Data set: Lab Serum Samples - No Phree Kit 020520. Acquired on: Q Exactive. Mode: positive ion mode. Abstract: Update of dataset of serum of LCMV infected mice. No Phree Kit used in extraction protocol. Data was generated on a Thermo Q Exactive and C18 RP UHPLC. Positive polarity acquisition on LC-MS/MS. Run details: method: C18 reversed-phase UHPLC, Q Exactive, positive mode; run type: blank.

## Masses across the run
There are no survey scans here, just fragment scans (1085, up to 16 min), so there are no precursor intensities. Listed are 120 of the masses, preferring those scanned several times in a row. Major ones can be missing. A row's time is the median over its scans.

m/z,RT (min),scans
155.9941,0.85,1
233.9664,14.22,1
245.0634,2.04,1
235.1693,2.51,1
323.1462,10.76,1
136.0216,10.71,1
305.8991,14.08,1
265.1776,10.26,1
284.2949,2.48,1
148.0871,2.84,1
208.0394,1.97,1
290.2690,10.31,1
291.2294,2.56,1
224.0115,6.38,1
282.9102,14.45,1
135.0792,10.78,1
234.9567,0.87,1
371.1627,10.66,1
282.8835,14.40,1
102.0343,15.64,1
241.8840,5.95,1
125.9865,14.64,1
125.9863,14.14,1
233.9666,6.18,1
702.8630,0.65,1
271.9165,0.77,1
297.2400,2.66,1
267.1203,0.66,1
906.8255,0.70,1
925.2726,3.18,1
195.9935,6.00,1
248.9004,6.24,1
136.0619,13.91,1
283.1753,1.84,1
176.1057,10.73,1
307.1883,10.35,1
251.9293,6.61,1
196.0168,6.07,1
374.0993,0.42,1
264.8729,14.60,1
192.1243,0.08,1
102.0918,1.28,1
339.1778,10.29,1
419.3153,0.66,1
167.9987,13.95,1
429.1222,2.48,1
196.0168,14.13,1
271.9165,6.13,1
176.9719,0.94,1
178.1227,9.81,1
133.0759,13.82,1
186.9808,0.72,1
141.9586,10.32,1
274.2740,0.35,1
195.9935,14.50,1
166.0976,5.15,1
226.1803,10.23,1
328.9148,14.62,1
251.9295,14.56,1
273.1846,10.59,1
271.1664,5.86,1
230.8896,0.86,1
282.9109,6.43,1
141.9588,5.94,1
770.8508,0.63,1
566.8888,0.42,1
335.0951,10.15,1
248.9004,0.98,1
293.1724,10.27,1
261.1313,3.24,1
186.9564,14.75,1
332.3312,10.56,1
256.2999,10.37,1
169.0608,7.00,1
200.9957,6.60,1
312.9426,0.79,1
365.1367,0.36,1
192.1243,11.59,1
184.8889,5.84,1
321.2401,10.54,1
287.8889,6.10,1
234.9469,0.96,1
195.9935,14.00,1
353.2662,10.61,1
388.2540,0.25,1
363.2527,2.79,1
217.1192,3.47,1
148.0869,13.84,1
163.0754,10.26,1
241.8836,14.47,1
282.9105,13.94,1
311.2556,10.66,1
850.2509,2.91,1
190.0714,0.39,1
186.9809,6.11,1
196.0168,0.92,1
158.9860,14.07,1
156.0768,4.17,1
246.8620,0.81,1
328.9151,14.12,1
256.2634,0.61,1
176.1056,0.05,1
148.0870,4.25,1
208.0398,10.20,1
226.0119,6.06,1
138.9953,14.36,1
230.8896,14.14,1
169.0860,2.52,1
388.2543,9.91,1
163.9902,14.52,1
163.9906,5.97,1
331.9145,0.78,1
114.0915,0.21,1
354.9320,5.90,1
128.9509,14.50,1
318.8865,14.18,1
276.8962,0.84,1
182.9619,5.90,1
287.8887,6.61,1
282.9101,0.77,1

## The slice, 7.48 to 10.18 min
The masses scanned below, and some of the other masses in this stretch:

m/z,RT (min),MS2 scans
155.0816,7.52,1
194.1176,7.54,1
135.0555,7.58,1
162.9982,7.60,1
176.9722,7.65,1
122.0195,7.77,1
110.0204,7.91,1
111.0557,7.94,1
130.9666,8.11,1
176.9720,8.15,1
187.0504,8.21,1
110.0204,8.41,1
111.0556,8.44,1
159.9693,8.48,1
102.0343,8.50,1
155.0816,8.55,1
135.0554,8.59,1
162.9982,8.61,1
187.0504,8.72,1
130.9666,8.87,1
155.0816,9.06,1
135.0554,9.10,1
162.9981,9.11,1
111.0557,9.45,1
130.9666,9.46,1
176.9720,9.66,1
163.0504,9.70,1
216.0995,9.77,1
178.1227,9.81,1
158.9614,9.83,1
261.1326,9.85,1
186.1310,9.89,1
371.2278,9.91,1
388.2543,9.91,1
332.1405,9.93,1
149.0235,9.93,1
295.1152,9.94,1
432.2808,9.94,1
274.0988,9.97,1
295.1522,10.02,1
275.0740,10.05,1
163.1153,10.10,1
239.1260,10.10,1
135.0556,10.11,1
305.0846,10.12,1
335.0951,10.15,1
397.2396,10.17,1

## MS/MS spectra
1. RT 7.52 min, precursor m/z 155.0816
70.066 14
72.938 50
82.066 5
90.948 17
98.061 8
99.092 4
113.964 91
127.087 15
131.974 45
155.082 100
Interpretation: The ion is C7H11N2O2+. Some main peaks are unassigned, so the spectrum may be mixed.

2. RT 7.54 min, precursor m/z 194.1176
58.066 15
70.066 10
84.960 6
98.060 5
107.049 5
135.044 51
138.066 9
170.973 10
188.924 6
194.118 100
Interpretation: Likely formula C11H15NO2 ([M+H]+, ion C11H16NO2+). Estimated probability 0.93.
Peak formulas, by exact mass:
  58.066 C3H8N+ (C8H8O2 lost)
  70.066 C4H8N+ (C7H8O2 lost)
  98.060 C5H8NO+ (C6H8O lost)
  107.049 C7H7O+ (C4H9NO lost)
  135.044 C8H7O2+ (C3H9N lost)
  194.118 C11H16NO2+ (precursor)

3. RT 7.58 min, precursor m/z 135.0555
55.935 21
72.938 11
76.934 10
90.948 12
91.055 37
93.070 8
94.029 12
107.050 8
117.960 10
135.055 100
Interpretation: The ion is C7H7N2O+.

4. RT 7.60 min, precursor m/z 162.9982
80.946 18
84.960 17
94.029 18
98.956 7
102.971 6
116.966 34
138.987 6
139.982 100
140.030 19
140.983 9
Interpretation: Likely inorganic or metal-containing ion. Estimated probability 0.80.

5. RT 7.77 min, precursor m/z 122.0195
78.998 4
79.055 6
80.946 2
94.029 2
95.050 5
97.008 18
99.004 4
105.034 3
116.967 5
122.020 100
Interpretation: No formula scored well. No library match.

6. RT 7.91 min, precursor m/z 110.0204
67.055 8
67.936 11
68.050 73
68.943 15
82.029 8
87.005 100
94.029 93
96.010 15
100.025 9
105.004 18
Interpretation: Likely inorganic or metal-containing ion. This scan alone may not settle the call. Estimated probability 0.90.

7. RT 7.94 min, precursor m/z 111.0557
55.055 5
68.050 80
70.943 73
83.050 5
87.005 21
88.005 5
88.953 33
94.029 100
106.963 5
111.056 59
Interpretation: Likely formula C5H6N2O ([M+H]+, ion C5H7N2O+). Estimated probability 0.86.
Peak formulas, by exact mass:
  55.055 C4H7+ (CN2O lost)
  68.050 C4H6N+ (HNCO lost)
  94.029 C5H4NO+ (NH3 lost)
  111.056 C5H7N2O+ (precursor)
Possible structures for C5H6N2O [M+H]+ (probability):
  1H-Pyrrole-2-carboxamide, NC(=O)c1ccc[nH]1 (0.08)
  1,3-dihydro-1,3-diazepin-2-one, O=C1NC=CC=CN1 (0.08)
  2,4-diazabicyclo[3.2.0]hept-6-en-3-one, O=C1NC2C=CC2N1 (0.03)
  none of these (0.81)

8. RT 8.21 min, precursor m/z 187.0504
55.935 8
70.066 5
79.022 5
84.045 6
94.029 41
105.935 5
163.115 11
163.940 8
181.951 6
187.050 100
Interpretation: The ion at 94.029 would be the monomer if this is a proton-bound dimer. Low-mass fragments fit 94.029 C5H4NO+, 84.045 C4H6NO+. No formula scored well. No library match.

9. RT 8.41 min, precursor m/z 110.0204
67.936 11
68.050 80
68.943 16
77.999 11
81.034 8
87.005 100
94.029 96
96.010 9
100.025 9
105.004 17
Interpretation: No formula scored well. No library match.

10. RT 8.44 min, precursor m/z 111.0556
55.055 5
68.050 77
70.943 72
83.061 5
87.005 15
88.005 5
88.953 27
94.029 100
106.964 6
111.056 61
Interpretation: Likely formula C5H6N2O ([M+H]+, ion C5H7N2O+). Estimated probability 0.86.
Peak formulas, by exact mass:
  55.055 C4H7+ (CN2O lost)
  68.050 C4H6N+ (HNCO lost)
  83.061 C4H7N2+ (CO lost)
  94.029 C5H4NO+ (NH3 lost)
  111.056 C5H7N2O+ (precursor)
Possible structures for C5H6N2O [M+H]+ (probability):
  1H-Pyrrole-2-carboxamide, NC(=O)c1ccc[nH]1 (0.08)
  1,3-dihydro-1,3-diazepin-2-one, O=C1NC=CC=CN1 (0.08)
  2,4-diazabicyclo[3.2.0]hept-6-en-3-one, O=C1NC2C=CC2N1 (0.03)
  none of these (0.81)

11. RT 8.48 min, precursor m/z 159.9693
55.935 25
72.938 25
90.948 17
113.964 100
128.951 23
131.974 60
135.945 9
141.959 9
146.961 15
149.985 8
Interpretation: Likely inorganic or metal-containing ion. Estimated probability 0.80.

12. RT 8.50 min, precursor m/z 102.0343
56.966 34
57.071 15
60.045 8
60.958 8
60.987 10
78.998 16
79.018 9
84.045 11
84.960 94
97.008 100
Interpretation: No formula scored well. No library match.

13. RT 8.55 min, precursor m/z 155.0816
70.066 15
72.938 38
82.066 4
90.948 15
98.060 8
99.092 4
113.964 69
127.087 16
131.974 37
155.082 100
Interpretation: The ion is C7H11N2O2+. Some main peaks are unassigned, so the spectrum may be mixed.

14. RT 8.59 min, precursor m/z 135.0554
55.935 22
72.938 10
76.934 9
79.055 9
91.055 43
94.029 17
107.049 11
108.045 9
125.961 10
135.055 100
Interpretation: The ion is C7H7N2O+.

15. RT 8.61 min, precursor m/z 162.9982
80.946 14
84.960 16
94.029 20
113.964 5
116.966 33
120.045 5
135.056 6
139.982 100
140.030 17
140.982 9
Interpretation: Likely inorganic or metal-containing ion. Estimated probability 0.80.

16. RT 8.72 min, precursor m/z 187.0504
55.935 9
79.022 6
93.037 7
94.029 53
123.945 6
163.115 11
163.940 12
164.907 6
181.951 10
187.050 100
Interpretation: The ion at 94.029 would be the monomer if this is a proton-bound dimer. Low-mass fragments fit 94.029 C5H4NO+. No formula scored well. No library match.

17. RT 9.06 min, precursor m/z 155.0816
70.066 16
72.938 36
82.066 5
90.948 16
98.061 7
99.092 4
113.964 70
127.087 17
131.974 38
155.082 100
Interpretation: The ion is C7H11N2O2+. Some main peaks are unassigned, so the spectrum may be mixed.

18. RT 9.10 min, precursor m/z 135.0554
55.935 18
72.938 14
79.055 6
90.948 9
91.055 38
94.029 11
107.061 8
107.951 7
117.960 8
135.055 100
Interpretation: The ion is C7H7N2O+.

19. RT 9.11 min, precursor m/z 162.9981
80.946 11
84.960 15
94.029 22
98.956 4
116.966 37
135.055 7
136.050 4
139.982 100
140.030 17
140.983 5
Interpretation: Likely inorganic or metal-containing ion. Estimated probability 0.80.

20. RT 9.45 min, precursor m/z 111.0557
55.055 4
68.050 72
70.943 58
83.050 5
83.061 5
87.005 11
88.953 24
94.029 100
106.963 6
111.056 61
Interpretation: Likely formula C5H6N2O ([M+H]+, ion C5H7N2O+). Estimated probability 0.86.
Peak formulas, by exact mass:
  55.055 C4H7+ (CN2O lost)
  68.050 C4H6N+ (HNCO lost)
  83.061 C4H7N2+ (CO lost)
  94.029 C5H4NO+ (NH3 lost)
  111.056 C5H7N2O+ (precursor)
Possible structures for C5H6N2O [M+H]+ (probability):
  1H-Pyrrole-2-carboxamide, NC(=O)c1ccc[nH]1 (0.08)
  1,3-dihydro-1,3-diazepin-2-one, O=C1NC=CC=CN1 (0.08)
  2,4-diazabicyclo[3.2.0]hept-6-en-3-one, O=C1NC2C=CC2N1 (0.03)
  none of these (0.81)

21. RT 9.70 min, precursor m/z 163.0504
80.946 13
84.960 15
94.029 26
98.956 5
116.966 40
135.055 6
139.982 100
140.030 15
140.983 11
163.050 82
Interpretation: Best ion formula, uncertain: C8H7N2O2+. This spectrum alone may not be enough to confirm it. Some main peaks are unassigned, so the spectrum may be mixed.

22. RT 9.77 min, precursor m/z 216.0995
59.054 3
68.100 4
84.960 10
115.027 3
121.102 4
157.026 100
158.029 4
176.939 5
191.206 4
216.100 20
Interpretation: The ion is C11H15NNaO2+. Another ion of the same compound would help confirm this. Estimated probability 0.98.
Peak formulas, by exact mass:
  121.102 C9H13+ (C2H2NNaO2 lost)
  157.026 C8H6NaO2+ (C3H9N lost)
  216.100 C11H15NNaO2+ (precursor)

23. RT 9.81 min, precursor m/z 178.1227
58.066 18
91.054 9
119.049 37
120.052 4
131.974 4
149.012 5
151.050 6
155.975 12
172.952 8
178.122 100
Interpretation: The ion is C11H16NO+. Estimated probability 1.00.
Peak formulas, by exact mass:
  58.066 C3H8N+ (C8H8O lost)
  91.054 C7H7+ (C4H9NO lost)
  119.049 C8H7O+ (C3H9N lost)
  178.122 C11H16NO+ (precursor)
Possible structures for C11H16NO [M]+ (probability):
  (2-formylphenyl)methyl-trimethylazanium, C[N+](C)(C)Cc1ccccc1C=O (0.16)
  trimethyl(phenacyl)azanium, C[N+](C)(C)CC(=O)c1ccccc1 (0.14)
  (3-formylphenyl)methyl-trimethylazanium, C[N+](C)(C)Cc1cccc(C=O)c1 (0.11)
  (4-formylphenyl)methyl-trimethylazanium, C[N+](C)(C)Cc1ccc(C=O)cc1 (0.05)
  none of these (0.54)

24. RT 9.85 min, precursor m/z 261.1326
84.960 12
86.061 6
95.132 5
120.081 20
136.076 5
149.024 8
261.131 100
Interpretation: Low-mass fragments fit 136.076 C8H10NO+, 120.081 C8H10N+. No formula scored well. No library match.

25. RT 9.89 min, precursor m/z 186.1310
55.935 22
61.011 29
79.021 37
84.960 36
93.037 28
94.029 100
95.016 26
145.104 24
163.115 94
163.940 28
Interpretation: No formula scored well. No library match.

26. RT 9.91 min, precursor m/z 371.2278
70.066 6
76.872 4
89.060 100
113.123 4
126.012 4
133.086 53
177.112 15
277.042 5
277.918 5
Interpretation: C16H34O9, seen as [M+H]+; assigned to Octaethylene glycol, OCCOCCOCCOCCOCCOCCOCCOCCO. Estimated probability 0.90.
Peak formulas, by exact mass:
  89.060 C4H9O2+ (*CCOCCO)
  133.086 C6H13O3+ (*CCOCCOCCO)
  177.112 C8H17O4+ (*CCOCCOCCOCCO)
Possible structures for C16H34O9 [M+H]+ (probability):
  Octaethylene glycol, OCCOCCOCCOCCOCCOCCOCCOCCO (0.90)
  none of these (0.10)

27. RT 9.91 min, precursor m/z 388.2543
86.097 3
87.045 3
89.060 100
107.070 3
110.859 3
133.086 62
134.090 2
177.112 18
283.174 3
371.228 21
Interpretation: Elutes with scan 26, and together they fit one molecule, C16H34O9, as [M+H]+ there and [M+NH4]+ here. [M+NH4]+ of C16H34O9; best candidate, uncertain: Octaethylene glycol, OCCOCCOCCOCCOCCOCCOCCOCCO. Estimated probability 0.60.
Peak formulas, by exact mass:
  89.060 C4H9O2+
  133.086 C6H13O3+
  177.112 C8H17O4+
  371.228 C16H35O9+ (NH3 lost)
Possible structures for C16H34O9 [M+NH4]+ (probability):
  Octaethylene glycol, OCCOCCOCCOCCOCCOCCOCCOCCO (0.60)
  none of these (0.40)

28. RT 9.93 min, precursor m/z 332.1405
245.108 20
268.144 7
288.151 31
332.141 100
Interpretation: Likely formula C17H18FN3O3 ([M+H]+, ion C17H19FN3O3+). Estimated probability 0.98. Likely class: Quinolines and derivatives.
Peak formulas, by exact mass:
  288.151 C16H19FN3O+ (CO2 lost)
  332.141 C17H19FN3O3+ (precursor)

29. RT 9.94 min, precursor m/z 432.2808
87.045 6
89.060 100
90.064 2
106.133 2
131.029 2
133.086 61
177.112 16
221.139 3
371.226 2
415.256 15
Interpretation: [M+NH4]+ of C18H38O10: Nonaethylene glycol, OCCOCCOCCOCCOCCOCCOCCOCCOCCO, or an isomer much like it. Estimated probability 0.94. Likely class: Organooxygen compounds.
Peak formulas, by exact mass:
  87.045 C4H7O2+
  89.060 C4H9O2+
  133.086 C6H13O3+
  177.112 C8H17O4+
  415.256 C18H39O10+ (NH3 lost)
Possible structures for C18H38O10 [M+NH4]+ (probability):
  Nonaethylene glycol, OCCOCCOCCOCCOCCOCCOCCOCCOCCO (0.44)
  none of these (0.56)

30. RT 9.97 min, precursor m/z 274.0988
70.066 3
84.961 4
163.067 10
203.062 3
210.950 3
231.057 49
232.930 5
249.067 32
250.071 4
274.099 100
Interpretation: Likely metal adduct ion. Estimated probability 0.55.

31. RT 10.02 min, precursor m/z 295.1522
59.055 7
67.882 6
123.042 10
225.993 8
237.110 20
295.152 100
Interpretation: Best ion formula, uncertain: C14H24NaO5+. This scan alone may not settle the call. Estimated probability 0.83.
Peak formulas, by exact mass:
  123.042 C5H8NaO2+ (C9H16O3 lost)
  237.110 C11H18NaO4+ (C3H6O lost)
  295.152 C14H24NaO5+ (precursor)

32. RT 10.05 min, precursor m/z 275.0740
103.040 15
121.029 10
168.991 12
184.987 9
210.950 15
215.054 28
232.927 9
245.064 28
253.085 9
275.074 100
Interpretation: Mass differences fit CH2O to 245.064, C2H4O2 to 215.054. Low-mass fragments fit 103.040 C4H7O3+. No formula scored well. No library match.

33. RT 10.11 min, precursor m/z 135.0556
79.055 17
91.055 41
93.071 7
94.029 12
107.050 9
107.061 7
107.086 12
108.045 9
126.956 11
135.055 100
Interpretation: The ion is C7H7N2O+.

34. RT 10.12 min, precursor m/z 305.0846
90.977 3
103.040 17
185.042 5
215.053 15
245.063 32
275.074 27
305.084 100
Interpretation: Best ion formula, uncertain: C10H18NaO9+. Estimated probability 0.62.
Peak formulas, by exact mass:
  103.040 C4H7O3+
  185.042 C6H10NaO5+ (C4H8O4 lost)
  215.053 C7H12NaO6+ (C3H6O3 lost)
  245.063 C8H14NaO7+ (C2H4O2 lost)
  275.074 C9H16NaO8+ (CH2O lost)
  305.084 C10H18NaO9+ (precursor)

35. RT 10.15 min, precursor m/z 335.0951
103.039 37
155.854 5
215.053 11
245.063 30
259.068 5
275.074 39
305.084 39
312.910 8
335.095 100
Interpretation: Likely formula C11H20O10 ([M+Na]+, ion C11H20NaO10+). Estimated probability 0.89.
Peak formulas, by exact mass:
  103.039 C4H7O3+
  215.053 C7H12NaO6+ (C4H8O4 lost)
  275.074 C9H16NaO8+ (C2H4O2 lost)
  335.095 C11H20NaO10+ (precursor)
Possible structures for C11H20O10 [M+Na]+ (probability):
  CC(=O)OCOCOCOCOCOCOCOC(C)=O (0.17)
  none of these (0.83)

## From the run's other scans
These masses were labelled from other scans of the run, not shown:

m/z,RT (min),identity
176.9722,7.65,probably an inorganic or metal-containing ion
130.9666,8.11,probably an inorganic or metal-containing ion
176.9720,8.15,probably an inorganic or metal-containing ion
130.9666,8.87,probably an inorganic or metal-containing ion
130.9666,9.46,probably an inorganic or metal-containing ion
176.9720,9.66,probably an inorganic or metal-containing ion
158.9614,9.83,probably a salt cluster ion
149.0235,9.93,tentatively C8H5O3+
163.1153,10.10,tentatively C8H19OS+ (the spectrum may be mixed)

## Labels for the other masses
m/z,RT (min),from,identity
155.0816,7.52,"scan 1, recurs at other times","probably C7H11N2O2+ (the spectrum may be mixed) (perhaps background, or a peak's tail)"
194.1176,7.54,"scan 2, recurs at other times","probably C11H15NO2 [M+H]+ (perhaps background, or a peak's tail)"
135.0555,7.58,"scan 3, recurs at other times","probably C7H7N2O+ (perhaps background, or a peak's tail)"
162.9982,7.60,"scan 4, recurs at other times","probably an inorganic or metal-containing ion (perhaps background, or a peak's tail)"
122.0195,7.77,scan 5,no label
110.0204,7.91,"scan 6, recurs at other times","probably an inorganic or metal-containing ion (perhaps background, or a peak's tail)"
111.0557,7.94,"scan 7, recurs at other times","probably C5H6N2O [M+H]+ (perhaps background, or a peak's tail)"
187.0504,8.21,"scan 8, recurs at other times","no label (perhaps background, or a peak's tail)"
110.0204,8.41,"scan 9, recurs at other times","no label (perhaps background, or a peak's tail)"
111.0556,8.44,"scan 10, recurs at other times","probably C5H6N2O [M+H]+ (perhaps background, or a peak's tail)"
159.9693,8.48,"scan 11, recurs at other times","probably an inorganic or metal-containing ion (perhaps background, or a peak's tail)"
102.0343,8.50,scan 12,no label
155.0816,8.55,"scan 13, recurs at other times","probably C7H11N2O2+ (the spectrum may be mixed) (perhaps background, or a peak's tail)"
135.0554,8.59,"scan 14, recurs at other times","probably C7H7N2O+ (perhaps background, or a peak's tail)"
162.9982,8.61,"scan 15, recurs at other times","probably an inorganic or metal-containing ion (perhaps background, or a peak's tail)"
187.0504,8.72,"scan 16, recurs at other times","no label (perhaps background, or a peak's tail)"
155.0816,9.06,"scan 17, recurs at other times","probably C7H11N2O2+ (the spectrum may be mixed) (perhaps background, or a peak's tail)"
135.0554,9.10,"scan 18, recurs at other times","probably C7H7N2O+ (perhaps background, or a peak's tail)"
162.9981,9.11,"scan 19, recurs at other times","probably an inorganic or metal-containing ion (perhaps background, or a peak's tail)"
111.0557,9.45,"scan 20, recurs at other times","probably C5H6N2O [M+H]+ (perhaps background, or a peak's tail)"
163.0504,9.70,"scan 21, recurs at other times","tentatively C8H7N2O2+ (the spectrum may be mixed) (perhaps background, or a peak's tail)"
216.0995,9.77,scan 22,probably C11H15NNaO2+
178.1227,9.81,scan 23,C11H16NO+
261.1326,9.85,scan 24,no label
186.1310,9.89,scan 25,no label
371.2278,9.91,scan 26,"Octaethylene glycol, C16H34O9 [M+H]+, usually a lab contaminant"
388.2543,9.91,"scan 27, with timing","probably [M+NH4]+ of the molecule that gives 371.2278 (Octaethylene glycol), usually a lab contaminant"
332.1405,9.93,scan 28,probably C17H18FN3O3 [M+H]+
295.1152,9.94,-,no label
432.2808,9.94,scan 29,"Nonaethylene glycol or an isomer, C18H38O10 [M+NH4]+, usually a lab contaminant"
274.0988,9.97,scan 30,probably a metal adduct ion
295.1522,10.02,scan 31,tentatively C14H24NaO5+
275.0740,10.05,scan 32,no label
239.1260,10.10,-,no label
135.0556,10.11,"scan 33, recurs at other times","probably C7H7N2O+ (perhaps background, or a peak's tail)"
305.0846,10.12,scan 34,tentatively C10H18NaO9+
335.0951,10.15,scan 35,probably C11H20O10 [M+Na]+
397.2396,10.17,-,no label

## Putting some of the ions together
- At 9.91 min, 2 masses probably come from one molecule, Octaethylene glycol (C16H34O9), usually a lab contaminant: 371.2278 [M+H]+ and 388.2543 [M+NH4]+.